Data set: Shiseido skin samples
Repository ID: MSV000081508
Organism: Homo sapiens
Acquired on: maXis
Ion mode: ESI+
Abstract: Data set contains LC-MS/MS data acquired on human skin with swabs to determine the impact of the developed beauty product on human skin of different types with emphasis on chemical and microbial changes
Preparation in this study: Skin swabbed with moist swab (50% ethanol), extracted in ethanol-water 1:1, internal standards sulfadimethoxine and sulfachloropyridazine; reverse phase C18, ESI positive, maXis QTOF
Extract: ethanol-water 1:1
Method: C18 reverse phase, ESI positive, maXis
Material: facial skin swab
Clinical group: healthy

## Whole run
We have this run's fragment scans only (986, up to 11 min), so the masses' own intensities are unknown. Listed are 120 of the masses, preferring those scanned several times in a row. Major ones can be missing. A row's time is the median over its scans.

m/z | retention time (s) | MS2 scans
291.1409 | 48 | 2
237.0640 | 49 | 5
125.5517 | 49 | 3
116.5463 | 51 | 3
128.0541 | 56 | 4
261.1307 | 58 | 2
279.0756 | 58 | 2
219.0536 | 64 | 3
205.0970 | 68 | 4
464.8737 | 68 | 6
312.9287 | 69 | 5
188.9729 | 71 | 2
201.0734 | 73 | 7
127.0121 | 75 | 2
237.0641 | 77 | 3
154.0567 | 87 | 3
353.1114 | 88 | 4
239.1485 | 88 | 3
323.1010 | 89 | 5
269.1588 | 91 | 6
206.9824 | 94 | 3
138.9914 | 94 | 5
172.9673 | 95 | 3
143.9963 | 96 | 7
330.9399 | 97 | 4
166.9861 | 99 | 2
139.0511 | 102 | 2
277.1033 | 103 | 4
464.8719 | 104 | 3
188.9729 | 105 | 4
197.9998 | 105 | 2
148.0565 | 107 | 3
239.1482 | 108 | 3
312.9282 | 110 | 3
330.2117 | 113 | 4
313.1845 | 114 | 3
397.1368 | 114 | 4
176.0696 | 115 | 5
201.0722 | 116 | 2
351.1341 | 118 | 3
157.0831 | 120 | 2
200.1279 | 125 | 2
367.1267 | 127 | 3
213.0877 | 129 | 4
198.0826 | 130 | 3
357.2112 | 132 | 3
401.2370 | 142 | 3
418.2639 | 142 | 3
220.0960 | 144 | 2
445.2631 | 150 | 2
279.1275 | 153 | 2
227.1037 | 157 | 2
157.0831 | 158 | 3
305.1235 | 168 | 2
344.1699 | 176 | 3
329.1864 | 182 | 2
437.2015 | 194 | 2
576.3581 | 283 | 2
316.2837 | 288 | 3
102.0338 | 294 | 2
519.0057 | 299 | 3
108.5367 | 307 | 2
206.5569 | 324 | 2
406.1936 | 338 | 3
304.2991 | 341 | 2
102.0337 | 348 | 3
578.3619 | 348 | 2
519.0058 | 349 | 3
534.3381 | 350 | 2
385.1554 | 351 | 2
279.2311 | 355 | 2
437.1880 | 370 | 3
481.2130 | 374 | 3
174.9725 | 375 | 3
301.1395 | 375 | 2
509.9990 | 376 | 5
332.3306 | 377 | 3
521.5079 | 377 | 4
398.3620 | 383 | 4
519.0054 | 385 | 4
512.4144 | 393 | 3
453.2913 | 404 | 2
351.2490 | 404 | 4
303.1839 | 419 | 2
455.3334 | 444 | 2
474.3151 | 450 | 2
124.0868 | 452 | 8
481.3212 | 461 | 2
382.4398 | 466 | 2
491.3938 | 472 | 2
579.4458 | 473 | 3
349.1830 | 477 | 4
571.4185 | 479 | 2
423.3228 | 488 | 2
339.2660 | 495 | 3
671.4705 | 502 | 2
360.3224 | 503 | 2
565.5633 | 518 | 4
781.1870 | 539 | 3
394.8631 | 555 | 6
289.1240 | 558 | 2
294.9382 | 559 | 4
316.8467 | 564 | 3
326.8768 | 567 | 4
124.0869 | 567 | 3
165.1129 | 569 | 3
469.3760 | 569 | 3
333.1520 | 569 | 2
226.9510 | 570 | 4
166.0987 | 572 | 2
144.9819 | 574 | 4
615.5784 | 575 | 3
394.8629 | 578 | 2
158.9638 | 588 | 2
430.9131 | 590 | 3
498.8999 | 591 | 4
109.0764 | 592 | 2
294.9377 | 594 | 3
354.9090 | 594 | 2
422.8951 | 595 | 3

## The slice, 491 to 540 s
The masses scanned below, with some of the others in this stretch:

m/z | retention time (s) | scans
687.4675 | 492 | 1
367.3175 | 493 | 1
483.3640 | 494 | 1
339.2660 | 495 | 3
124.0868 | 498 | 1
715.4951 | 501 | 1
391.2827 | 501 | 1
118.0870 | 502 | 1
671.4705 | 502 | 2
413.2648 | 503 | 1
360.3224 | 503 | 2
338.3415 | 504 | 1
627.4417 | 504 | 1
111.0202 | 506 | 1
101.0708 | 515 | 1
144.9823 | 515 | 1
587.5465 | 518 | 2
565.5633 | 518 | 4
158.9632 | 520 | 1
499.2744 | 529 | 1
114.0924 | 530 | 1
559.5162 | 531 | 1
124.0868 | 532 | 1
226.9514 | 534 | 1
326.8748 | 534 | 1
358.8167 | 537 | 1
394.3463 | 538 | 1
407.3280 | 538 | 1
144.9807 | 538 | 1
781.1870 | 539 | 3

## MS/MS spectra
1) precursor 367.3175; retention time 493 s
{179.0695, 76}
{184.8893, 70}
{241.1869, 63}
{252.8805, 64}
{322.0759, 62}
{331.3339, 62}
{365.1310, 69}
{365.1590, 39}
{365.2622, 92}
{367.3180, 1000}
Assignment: Ion formula probably C21H44NaO3+. This ion alone may not settle the call.

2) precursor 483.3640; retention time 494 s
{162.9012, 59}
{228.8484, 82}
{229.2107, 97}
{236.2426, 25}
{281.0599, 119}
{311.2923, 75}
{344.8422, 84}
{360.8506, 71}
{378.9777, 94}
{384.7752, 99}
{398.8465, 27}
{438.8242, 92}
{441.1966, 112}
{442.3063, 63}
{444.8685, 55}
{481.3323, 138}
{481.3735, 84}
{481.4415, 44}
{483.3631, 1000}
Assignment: Composition C26H52NaO6+; not identified further. This ion alone may not settle the call.

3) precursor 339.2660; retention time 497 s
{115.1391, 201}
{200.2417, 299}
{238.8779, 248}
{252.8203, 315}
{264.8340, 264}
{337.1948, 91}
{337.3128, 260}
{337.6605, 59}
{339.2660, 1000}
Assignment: Ion formula probably C22H36NaO+. This ion alone may not settle the call.

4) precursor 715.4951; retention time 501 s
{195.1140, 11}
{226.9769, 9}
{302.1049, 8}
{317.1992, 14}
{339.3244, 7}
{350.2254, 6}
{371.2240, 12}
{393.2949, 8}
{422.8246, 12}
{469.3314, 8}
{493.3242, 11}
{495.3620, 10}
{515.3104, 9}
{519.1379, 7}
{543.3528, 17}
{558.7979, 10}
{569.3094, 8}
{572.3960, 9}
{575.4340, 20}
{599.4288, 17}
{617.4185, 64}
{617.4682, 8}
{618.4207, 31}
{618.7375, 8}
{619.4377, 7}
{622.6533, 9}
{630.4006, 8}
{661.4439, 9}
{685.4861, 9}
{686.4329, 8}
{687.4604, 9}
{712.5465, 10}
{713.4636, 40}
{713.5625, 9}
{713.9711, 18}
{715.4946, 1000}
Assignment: Precursor loses C2H4 to 687.4604, CH2O to 685.4861.

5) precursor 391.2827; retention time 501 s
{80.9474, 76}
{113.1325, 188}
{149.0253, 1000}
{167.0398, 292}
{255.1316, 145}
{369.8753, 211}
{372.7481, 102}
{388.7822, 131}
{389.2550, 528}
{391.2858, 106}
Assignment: [M+H]+ of C24H38O4; a weak lead is Diisooctyl phthalate, CC(C)CCCCCOC(=O)c1ccccc1C(=O)OCCCCCC(C)C or something close to it. Some main peaks are unassigned, so the spectrum may be mixed.

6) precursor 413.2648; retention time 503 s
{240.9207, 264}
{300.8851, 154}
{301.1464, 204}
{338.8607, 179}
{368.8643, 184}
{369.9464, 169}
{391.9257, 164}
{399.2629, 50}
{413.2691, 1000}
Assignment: Appears at about the same time as scan 5, and together they fit one molecule, C24H38O4, as [M+H]+ there and [M+Na]+ here. The ion is then C24H38NaO4+.

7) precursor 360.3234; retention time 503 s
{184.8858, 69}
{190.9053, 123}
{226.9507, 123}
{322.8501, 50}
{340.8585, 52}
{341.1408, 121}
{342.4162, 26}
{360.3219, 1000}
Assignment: Ion formula probably C22H43NNaO+. This ion alone may not settle the call.

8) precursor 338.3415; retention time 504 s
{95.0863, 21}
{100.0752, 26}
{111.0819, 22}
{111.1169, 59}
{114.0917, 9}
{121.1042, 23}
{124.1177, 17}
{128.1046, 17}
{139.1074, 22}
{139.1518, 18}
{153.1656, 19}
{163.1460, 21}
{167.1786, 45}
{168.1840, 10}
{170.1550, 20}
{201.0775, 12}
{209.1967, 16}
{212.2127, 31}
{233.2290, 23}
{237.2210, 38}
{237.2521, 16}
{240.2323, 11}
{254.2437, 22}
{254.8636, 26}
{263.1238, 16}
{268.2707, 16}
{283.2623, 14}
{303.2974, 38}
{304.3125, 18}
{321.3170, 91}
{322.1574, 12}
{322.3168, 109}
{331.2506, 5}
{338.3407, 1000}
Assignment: Ion formula probably C22H44NO+.

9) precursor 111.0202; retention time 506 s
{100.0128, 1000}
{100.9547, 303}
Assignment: Ion formula probably C2H8O3P+. A better scan would help confirm this. Some main peaks are unassigned, so the spectrum may be mixed.

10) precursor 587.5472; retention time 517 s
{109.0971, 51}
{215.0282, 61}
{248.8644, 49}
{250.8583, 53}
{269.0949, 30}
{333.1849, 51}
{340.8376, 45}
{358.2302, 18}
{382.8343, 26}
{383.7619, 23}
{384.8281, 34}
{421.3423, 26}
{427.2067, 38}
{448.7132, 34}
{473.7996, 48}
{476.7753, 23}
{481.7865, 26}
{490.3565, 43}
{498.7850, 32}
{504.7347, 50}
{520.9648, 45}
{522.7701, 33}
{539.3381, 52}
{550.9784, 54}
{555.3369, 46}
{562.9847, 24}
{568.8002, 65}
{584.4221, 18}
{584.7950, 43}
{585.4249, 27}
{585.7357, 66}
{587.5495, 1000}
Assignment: Composition C36H72N2NaO2+; not identified further. This ion alone may not settle the call.

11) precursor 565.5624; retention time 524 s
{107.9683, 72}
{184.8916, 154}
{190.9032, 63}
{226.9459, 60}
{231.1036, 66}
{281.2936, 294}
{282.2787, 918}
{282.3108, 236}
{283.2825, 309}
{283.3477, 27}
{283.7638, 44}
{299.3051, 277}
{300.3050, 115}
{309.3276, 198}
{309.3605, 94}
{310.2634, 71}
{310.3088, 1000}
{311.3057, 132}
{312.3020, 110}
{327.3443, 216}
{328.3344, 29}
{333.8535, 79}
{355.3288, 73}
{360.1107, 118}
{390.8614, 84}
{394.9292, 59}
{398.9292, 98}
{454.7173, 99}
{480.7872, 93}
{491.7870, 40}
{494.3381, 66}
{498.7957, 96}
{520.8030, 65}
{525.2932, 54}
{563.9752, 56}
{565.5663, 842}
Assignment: Likely N-[2-(hexadecanoylamino)ethyl]octadecanamide, CCCCCCCCCCCCCCCCCC(=O)NCCNC(=O)CCCCCCCCCCCCCCC or a close isomer (C36H72N2O2, [M+H]+). A better scan would help confirm this.
Peak assignments: m/z 281.2936 C18H37N2+; m/z 282.2787 C18H36NO+; m/z 299.3051 C18H39N2O+; m/z 309.3276 C20H41N2+; m/z 310.3088 C20H40NO+; m/z 311.3057 C19H39N2O+; m/z 355.3288 C21H43N2O2+; m/z 565.5663 precursor

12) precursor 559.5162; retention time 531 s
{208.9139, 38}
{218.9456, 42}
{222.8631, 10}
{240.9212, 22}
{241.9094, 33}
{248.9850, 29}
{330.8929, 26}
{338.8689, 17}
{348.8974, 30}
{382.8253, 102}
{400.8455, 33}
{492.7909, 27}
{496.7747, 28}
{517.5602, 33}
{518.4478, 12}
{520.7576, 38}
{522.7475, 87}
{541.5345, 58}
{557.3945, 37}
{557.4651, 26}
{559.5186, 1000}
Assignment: Ion formula probably C34H68N2NaO2+. This ion alone may not settle the call.

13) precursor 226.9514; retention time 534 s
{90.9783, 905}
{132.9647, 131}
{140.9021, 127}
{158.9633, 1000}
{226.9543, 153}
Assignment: Reads as salt cluster ion. A better scan would help confirm this.

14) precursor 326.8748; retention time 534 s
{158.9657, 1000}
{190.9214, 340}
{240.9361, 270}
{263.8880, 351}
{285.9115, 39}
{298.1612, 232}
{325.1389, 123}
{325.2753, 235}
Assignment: Likely salt cluster ion: C2H4O4Cl2F3Na3K+. A better scan would help confirm this.

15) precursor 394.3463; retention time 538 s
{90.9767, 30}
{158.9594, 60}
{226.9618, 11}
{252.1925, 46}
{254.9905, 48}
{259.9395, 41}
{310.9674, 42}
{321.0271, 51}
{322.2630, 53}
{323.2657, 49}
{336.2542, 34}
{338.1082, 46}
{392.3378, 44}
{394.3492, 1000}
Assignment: Ion formula probably C28H44N+. A better scan would help confirm this.

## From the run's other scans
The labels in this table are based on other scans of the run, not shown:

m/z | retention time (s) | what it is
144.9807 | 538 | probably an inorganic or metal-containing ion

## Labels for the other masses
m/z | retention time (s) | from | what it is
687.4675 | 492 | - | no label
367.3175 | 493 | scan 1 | tentatively C21H44NaO3+
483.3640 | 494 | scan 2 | probably C26H52NaO6+
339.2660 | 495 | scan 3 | tentatively C22H36NaO+
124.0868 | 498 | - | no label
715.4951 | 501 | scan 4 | no label
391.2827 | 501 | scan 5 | tentatively Diisooctyl phthalate or an isomer, C24H38O4 [M+H]+ (the spectrum may be mixed), usually a lab contaminant
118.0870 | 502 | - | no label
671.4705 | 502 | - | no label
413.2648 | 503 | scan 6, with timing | probably [M+Na]+ of the molecule that gives 391.2827 (tentatively Diisooctyl phthalate or an isomer), usually a lab contaminant
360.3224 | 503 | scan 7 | tentatively C22H43NNaO+
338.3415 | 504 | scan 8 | tentatively C22H44NO+
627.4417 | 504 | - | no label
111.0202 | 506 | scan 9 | tentatively C2H8O3P+ (the spectrum may be mixed)
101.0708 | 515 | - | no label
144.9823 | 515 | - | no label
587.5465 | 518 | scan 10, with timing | probably [M+Na]+ of the molecule that gives 565.5633 (likely N-[2-(hexadecanoylamino)ethyl]octadecanamide or an isomer), usually a lab contaminant
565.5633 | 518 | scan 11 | likely N-[2-(hexadecanoylamino)ethyl]octadecanamide or an isomer, C36H72N2O2 [M+H]+, usually a lab contaminant
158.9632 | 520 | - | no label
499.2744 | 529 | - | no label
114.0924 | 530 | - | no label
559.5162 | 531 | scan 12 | tentatively C34H68N2NaO2+
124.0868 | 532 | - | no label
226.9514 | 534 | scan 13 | probably a salt cluster ion
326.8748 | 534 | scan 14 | probably a salt cluster ion
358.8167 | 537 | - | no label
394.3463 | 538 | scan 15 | tentatively C28H44N+
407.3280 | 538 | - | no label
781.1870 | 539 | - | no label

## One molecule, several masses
- At 501 s, 2 masses probably come from one molecule, tentatively Diisooctyl phthalate or an isomer (C24H38O4), usually a lab contaminant: 391.2827 [M+H]+ and 413.2648 [M+Na]+.
- At 518 s, 2 masses probably come from one molecule, likely N-[2-(hexadecanoylamino)ethyl]octadecanamide or an isomer (C36H72N2O2), usually a lab contaminant: 565.5633 [M+H]+ and 587.5465 [M+Na]+.